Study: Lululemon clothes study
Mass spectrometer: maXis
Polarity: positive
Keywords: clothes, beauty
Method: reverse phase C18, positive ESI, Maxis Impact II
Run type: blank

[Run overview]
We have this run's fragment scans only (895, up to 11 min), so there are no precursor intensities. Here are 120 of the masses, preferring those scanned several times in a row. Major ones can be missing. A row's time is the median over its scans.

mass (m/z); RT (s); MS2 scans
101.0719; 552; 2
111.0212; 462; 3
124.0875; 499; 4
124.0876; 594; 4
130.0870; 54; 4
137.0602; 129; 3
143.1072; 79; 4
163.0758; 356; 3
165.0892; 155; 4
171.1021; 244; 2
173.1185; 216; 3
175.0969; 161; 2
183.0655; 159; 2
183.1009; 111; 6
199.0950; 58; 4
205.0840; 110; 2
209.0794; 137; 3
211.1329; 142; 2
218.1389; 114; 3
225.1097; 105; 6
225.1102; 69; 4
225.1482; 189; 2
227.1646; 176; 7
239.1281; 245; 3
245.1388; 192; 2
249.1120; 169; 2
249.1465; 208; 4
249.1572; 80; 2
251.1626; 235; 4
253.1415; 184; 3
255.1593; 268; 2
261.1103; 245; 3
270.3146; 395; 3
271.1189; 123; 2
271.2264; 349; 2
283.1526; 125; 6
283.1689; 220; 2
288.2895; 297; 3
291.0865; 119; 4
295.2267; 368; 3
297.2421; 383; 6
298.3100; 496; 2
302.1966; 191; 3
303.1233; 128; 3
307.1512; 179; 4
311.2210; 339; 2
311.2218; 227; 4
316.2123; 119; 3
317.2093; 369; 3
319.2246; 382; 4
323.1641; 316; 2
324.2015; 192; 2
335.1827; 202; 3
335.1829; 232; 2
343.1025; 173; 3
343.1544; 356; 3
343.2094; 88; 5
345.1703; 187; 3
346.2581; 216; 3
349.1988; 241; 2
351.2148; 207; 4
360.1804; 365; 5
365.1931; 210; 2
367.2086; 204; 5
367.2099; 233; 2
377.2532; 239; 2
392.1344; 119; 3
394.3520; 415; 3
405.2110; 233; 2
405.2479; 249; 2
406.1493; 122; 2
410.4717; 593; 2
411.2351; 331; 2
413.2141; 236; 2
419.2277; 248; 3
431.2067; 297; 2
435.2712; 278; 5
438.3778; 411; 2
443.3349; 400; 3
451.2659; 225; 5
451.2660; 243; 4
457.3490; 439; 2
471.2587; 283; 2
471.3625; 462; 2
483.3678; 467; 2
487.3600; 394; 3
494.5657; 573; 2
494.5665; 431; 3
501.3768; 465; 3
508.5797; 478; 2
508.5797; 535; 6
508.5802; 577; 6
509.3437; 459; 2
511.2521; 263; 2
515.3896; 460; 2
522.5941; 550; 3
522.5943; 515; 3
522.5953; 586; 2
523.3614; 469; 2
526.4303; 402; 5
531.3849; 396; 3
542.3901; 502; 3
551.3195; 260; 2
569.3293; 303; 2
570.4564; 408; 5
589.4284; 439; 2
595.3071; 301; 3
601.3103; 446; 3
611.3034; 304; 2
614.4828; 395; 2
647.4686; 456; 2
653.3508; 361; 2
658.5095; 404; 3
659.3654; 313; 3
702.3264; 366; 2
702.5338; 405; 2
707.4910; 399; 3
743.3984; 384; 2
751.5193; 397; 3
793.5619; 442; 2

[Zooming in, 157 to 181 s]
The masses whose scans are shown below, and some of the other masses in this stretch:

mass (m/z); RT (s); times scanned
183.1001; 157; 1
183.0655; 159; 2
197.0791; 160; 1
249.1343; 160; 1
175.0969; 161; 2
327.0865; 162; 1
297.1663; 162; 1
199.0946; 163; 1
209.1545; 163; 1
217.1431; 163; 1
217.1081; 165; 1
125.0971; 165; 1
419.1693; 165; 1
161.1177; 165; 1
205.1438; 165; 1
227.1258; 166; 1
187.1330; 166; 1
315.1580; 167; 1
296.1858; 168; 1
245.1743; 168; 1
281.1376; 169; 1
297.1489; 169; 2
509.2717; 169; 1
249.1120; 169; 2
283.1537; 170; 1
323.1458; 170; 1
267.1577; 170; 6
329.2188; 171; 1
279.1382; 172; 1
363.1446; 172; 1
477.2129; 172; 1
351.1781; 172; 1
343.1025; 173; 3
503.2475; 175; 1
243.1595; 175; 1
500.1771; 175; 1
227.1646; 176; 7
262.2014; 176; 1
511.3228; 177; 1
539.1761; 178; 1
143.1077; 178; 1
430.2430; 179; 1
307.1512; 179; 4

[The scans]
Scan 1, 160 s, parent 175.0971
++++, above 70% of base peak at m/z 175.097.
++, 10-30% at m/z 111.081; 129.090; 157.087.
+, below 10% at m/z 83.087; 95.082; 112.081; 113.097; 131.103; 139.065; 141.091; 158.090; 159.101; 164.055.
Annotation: C8H15O4+; most likely C8H14O4 as [M+H]+. No structure assigned. Estimated probability 0.88.
Assigned peaks:
83.087: C6H11+ loss of C2H4O4
111.081: C7H11O+ loss of CH2O2 + H2O
113.097: C7H13O+ loss of CH2O3
129.090: C7H13O2+ loss of CH2O2
157.087: C8H13O3+ loss of H2O
175.097: C8H15O4+ precursor
Candidates for C8H14O4 [M+H]+, with the chance of each:
Suberic acid, O=C(O)CCCCCCC(=O)O: 0.22
not listed: 0.78

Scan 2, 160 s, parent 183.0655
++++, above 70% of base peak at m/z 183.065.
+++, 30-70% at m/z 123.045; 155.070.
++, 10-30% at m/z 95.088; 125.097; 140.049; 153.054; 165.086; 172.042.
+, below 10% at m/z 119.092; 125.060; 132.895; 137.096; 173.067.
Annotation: C9H11O4+; most likely C9H10O4 as [M+H]+. No structure assigned.

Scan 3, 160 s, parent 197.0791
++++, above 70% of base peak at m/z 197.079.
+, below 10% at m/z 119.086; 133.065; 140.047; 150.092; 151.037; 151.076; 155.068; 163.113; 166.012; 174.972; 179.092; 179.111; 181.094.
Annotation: Elutes with scan 1, and the two masses fit one molecule, C8H14O4, as [M+H]+ there and [M+Na]+ here. That would make the ion C8H14NaO4+.

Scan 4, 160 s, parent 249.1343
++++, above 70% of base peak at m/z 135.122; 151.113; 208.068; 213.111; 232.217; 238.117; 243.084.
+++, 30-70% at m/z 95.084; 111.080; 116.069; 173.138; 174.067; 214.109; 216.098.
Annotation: The ion is C11H21O6+. This scan alone may not settle the call.

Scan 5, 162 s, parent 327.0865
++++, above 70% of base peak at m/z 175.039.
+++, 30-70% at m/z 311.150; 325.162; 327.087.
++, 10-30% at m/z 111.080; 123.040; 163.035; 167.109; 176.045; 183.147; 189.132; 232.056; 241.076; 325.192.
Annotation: Ion formula probably C18H15O6+. This scan alone may not settle the call. Some main peaks are unassigned, so the spectrum may be mixed.

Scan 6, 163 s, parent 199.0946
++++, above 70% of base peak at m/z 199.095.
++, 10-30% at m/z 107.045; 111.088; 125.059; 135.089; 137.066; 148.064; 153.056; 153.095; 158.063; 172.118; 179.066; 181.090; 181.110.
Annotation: The ion is C8H16NaO4+. This ion alone may not settle the call. Some main peaks are unassigned, so the spectrum may be mixed.

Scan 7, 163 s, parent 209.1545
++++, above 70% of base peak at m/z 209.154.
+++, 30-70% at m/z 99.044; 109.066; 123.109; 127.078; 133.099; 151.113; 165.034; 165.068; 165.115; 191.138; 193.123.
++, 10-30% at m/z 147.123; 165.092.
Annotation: Ion formula probably C13H21O2+.

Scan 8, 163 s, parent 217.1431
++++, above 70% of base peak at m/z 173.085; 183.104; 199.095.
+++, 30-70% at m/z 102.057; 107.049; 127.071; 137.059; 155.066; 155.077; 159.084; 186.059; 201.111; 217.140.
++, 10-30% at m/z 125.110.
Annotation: Formula: undetermined. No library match.

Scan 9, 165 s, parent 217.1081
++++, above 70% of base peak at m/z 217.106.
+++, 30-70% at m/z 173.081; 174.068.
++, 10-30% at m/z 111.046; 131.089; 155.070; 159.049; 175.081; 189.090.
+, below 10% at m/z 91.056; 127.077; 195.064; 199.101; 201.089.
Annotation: The ion is C10H17O5+. This scan alone may not settle the call.

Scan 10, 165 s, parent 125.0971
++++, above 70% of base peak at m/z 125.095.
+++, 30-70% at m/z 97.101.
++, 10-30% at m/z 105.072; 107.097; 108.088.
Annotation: The ion is C8H13O+. This scan alone may not settle the call.

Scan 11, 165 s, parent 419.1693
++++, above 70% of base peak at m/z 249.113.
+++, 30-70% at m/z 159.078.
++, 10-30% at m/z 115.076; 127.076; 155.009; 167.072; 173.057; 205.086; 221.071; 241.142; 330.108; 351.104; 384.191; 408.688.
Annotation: The ion is C22H27O8+. This scan alone may not settle the call. Some main peaks are unassigned, so the spectrum may be mixed.

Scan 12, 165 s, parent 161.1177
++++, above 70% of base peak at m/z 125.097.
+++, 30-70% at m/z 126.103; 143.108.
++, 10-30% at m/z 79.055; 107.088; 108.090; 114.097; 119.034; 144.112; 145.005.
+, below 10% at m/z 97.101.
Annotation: C8H17O3+; most likely C8H16O3 as [M+H]+. No structure assigned. This scan alone may not settle the call. Estimated probability 0.92.
Assigned peaks:
79.055: C6H7+
97.101: C7H13+ loss of CH2O2 + H2O
125.097: C8H13O+ loss of 2 H2O
143.108: C8H15O2+ loss of H2O
Candidates for C8H16O3 [M+H]+, with the chance of each:
3-Hydroxyoctanoic acid, CCCCCC(O)CC(=O)O: 0.23
8-Hydroxyoctanoic acid, O=C(O)CCCCCCCO: 0.16
7-Hydroxyoctanoic acid, CC(O)CCCCCC(=O)O: 0.09
not listed: 0.52

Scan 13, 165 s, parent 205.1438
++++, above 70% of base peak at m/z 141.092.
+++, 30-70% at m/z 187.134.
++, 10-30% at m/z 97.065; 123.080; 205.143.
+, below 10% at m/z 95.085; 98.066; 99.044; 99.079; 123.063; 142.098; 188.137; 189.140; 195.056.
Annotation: C10H21O4+; most likely C10H20O4 as [M+H]+. No structure assigned. Estimated probability 0.92.
Assigned peaks:
95.085: C7H11+
97.065: C6H9O+
123.080: C8H11O+
141.092: C8H13O2+
187.134: C10H19O3+ loss of H2O
205.143: C10H21O4+ precursor

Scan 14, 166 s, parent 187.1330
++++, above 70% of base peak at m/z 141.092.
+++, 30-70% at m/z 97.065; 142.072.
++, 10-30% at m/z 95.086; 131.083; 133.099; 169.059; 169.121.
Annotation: Elutes with scan 13, and together they fit one molecule, C10H20O4, as [M+H]+ there and [M+H-H2O]+ here. That would make the ion C10H19O3+.
Assigned peaks:
95.086: C7H11+ loss of C3H8O3
97.065: C6H9O+ loss of C4H10O2
141.092: C8H13O2+ loss of C2H6O
169.121: C10H17O2+ loss of H2O
Candidates for C10H18O3 [M+H]+, with the chance of each:
ethyl 2-acetylhexanoate, CCCCC(C(C)=O)C(=O)OCC: 0.08
6-ethoxy-4-methyl-8-oxabicyclo[3.2.1]octan-2-ol, CCOC1CC2OC1C(C)CC2O: 0.06
not listed: 0.86

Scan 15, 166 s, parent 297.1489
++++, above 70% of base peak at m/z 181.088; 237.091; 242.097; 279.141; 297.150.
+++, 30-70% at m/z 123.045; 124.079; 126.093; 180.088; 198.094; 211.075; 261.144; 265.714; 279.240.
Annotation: Ion formula probably C19H21O3+. Some main peaks are unassigned, so the spectrum may be mixed.

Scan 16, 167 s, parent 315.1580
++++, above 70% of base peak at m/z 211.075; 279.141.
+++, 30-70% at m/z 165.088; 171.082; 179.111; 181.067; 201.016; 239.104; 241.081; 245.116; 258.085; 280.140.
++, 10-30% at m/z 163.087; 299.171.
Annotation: Ion formula probably C19H23O4+. Some main peaks are unassigned, so the spectrum may be mixed.

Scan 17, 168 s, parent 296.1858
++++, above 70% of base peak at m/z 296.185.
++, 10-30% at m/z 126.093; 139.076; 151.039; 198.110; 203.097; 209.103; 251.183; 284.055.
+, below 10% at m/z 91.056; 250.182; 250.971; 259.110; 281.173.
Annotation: Ion formula probably C16H26NO4+.

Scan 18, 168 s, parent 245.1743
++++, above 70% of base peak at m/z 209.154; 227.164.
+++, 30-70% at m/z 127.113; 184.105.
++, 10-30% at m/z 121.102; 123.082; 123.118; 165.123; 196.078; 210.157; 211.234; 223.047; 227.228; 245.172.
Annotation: Ion formula probably C13H25O4+.

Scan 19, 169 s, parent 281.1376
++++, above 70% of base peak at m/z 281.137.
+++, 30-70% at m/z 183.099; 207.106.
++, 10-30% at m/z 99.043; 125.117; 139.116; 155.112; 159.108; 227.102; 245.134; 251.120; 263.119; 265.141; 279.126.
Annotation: Ion formula probably C15H21O5+. This scan alone may not settle the call. Some main peaks are unassigned, so the spectrum may be mixed.

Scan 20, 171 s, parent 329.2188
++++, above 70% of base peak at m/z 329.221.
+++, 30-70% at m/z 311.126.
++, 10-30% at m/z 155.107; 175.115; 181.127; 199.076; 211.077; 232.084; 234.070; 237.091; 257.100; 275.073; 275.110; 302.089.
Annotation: Ion formula probably C15H29N4O4+. This scan alone may not settle the call. Some main peaks are unassigned, so the spectrum may be mixed.

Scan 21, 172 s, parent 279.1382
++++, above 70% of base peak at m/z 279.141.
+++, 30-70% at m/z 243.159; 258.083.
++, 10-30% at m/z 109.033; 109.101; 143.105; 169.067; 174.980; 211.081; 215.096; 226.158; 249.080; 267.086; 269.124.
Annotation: Ion formula probably C19H19O2+. This ion alone may not settle the call. Some main peaks are unassigned, so the spectrum may be mixed.

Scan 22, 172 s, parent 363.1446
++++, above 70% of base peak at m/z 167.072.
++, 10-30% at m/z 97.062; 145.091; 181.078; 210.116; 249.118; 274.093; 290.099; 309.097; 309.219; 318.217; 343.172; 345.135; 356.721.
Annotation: Ion formula probably C19H23O7+. This scan alone may not settle the call. Some main peaks are unassigned, so the spectrum may be mixed.

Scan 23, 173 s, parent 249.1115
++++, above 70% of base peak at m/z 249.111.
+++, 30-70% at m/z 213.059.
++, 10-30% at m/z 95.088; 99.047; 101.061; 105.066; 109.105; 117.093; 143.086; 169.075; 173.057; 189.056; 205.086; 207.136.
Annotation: Ion formula probably C14H17O4+. This scan alone may not settle the call. Some main peaks are unassigned, so the spectrum may be mixed.

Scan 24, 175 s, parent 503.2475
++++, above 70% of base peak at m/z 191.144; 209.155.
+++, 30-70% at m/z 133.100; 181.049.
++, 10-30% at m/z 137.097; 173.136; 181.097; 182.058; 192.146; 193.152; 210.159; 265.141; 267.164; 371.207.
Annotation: C24H39O11+; most likely C24H38O11 as [M+H]+. No structure assigned. Estimated probability 0.81. Class: Fatty Acyls.
Assigned peaks:
133.100: C10H13+
137.097: C9H13O+
181.049: C9H9O4+
191.144: C13H19O+
209.155: C13H21O2+
265.141: C15H21O4+
371.207: C19H31O7+ loss of C5H8O4
Candidates for C24H38O11 [M+H]+, with the chance of each:
CC1=CC(=O)CC(C)(C)C1C=CC(C)OC1OC(CO)C(O)C(O)C1OC1OCC(O)(CO)C1O: 0.07
3-Oxo-alpha-ionol 9-[apiosyl-(1->6)-glucoside], CC1=CC(=O)CC(C)(C)C1C=CC(C)OC1OC(COC2OCC(O)(CO)C2O)C(O)C(O)C1O: 0.03
not listed: 0.90

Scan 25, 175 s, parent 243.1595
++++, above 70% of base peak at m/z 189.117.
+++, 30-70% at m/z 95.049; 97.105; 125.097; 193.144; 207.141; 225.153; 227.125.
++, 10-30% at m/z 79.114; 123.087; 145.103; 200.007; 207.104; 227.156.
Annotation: Ion formula probably C13H23O4+. This scan alone may not settle the call. Some main peaks are unassigned, so the spectrum may be mixed.

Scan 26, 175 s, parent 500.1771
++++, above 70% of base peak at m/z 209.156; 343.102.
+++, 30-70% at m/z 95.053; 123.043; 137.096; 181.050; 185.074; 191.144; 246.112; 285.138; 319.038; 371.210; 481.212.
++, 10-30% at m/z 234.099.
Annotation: Ion formula probably C22H30NO12+. Estimated probability 0.57.
Assigned peaks:
123.043: C7H7O2+
137.096: C9H13O+
181.050: C9H9O4+
191.144: C13H19O+
209.156: C13H21O2+
234.099: C9H16NO6+
246.112: C14H16NO3+
343.102: C15H19O9+ loss of C7H11NO3

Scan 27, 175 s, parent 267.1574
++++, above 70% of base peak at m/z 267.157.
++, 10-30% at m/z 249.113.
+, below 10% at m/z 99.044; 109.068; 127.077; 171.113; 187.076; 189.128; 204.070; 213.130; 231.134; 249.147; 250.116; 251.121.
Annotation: Ion formula probably C15H23O4+. This scan alone may not settle the call.

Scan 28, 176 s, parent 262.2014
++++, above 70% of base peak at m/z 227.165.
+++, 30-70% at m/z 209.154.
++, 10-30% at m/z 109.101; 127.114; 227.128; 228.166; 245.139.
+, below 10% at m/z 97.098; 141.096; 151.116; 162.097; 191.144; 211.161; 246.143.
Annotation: Ion formula probably C13H28NO4+. This scan alone may not settle the call. Estimated probability 0.82.
Assigned peaks:
109.101: C8H13+
191.144: C13H19O+
209.154: C13H21O2+ loss of 2 H2O + NH3
227.165: C13H23O3+ loss of H2O + NH3

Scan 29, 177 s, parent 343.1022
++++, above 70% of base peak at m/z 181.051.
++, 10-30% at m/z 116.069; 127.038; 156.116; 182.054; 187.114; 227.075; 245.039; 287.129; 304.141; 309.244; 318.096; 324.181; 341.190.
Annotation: Ion formula probably C15H19O9+. This scan alone may not settle the call. Some main peaks are unassigned, so the spectrum may be mixed.

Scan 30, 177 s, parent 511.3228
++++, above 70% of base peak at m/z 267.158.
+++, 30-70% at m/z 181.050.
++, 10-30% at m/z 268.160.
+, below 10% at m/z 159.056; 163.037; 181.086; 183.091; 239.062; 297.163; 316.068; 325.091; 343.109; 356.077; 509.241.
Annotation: The ion is C26H48NaO8+. This scan alone may not settle the call. Estimated probability 0.96.
Assigned peaks:
163.037: C7H8NaO3+
181.050: C9H9O4+
181.086: C10H13O3+

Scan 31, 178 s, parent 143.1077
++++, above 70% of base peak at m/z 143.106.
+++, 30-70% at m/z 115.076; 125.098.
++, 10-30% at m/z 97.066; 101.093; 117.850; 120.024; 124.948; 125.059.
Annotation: C8H15O2+; most likely C8H14O2 as [M+H]+. No structure assigned. Estimated probability 0.82.
Assigned peaks:
97.066: C6H9O+ loss of C2H6O
115.076: C6H11O2+ loss of C2H4
125.098: C8H13O+ loss of H2O
143.106: C8H15O2+ precursor
Candidates for C8H14O2 [M+H]+, with the chance of each:
ethyl 2-hexenoate, CCCC=CC(=O)OCC: 0.25
CCCC1CCCC(=O)O1: 0.05
not listed: 0.70

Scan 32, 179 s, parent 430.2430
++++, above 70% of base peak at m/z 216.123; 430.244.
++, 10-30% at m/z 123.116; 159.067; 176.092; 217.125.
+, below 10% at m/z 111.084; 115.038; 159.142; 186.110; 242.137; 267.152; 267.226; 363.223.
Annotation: [M+H]+ of C21H35NO8; best candidate, uncertain: COC(=O)CCC(=O)OCCN1C(C)(C)CC(OC(=O)CCC(=O)OC)CC1(C)C. Estimated probability 0.62. Class: Carboxylic acids and derivatives. This scan alone may not settle the call.
Assigned peaks:
115.038: C5H7O3+
123.116: C9H15+
176.092: C7H14NO4+
216.123: C10H18NO4+
242.137: C12H20NO4+ loss of C9H16O4
Candidates for C21H35NO8 [M+H]+, with the chance of each:
COC(=O)CCC(=O)OCCN1C(C)(C)CC(OC(=O)CCC(=O)OC)CC1(C)C: 0.62
not listed: 0.38

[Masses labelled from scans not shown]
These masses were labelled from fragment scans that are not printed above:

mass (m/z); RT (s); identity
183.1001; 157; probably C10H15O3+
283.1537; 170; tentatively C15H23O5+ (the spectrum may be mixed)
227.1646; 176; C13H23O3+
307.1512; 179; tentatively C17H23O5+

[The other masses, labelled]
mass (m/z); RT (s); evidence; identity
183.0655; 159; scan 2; probably C9H10O4 [M+H]+
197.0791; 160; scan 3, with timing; probably [M+Na]+ of the molecule that gives 175.0969 (C8H14O4)
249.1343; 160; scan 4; probably C11H21O6+
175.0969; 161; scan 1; probably C8H14O4 [M+H]+
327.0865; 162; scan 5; tentatively C18H15O6+ (the spectrum may be mixed)
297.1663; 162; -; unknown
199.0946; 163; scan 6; probably C8H16NaO4+ (the spectrum may be mixed)
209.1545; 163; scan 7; tentatively C13H21O2+
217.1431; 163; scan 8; unknown
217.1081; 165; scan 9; probably C10H17O5+
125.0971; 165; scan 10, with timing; probably [M+H-2H2O]+ of the molecule that gives 161.1177 (C8H16O3)
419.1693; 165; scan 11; probably C22H27O8+ (the spectrum may be mixed)
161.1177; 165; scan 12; probably C8H16O3 [M+H]+
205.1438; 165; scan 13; probably C10H20O4 [M+H]+
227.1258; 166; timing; probably [M+Na]+ of the molecule that gives 205.1438 (C10H20O4)
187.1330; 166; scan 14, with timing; probably [M+H-H2O]+ of the molecule that gives 205.1438 (C10H20O4)
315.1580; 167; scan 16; tentatively C19H23O4+ (the spectrum may be mixed)
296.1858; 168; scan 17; tentatively C16H26NO4+
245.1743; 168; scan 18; tentatively C13H25O4+
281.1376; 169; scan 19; tentatively C15H21O5+ (the spectrum may be mixed)
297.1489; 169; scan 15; tentatively C19H21O3+ (the spectrum may be mixed)
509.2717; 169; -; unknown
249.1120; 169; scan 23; tentatively C14H17O4+ (the spectrum may be mixed)
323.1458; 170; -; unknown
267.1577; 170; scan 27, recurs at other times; tentatively C15H23O4+ (perhaps background, or a peak's tail)
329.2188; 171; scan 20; tentatively C15H29N4O4+ (the spectrum may be mixed)
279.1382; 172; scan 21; tentatively C19H19O2+ (the spectrum may be mixed)
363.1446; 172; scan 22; tentatively C19H23O7+ (the spectrum may be mixed)
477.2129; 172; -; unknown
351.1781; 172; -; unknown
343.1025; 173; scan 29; tentatively C15H19O9+ (the spectrum may be mixed)
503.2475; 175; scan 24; probably C24H38O11 [M+H]+
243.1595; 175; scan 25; tentatively C13H23O4+ (the spectrum may be mixed)
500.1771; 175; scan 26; tentatively C22H30NO12+
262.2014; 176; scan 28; tentatively C13H28NO4+
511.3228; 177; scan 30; probably C26H48NaO8+
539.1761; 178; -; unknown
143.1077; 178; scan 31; probably C8H14O2 [M+H]+
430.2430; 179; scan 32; tentatively COC(=O)CCC(=O)OCCN1C(C)(C)CC(OC(=O)CCC(=O)OC)CC1(C)C, C21H35NO8 [M+H]+, usually a lab contaminant

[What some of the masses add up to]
- At 161 s, 2 masses probably come from one molecule, C8H14O4: 175.0969 [M+H]+ and 197.0791 [M+Na]+.
- At 165 s, 2 masses probably come from one molecule, C8H16O3: 161.1177 [M+H]+ and 125.0971 [M+H-2H2O]+.
- At 165 s, 3 masses probably come from one molecule, C10H20O4: 205.1438 [M+H]+, 227.1258 [M+Na]+ and 187.1330 [M+H-H2O]+.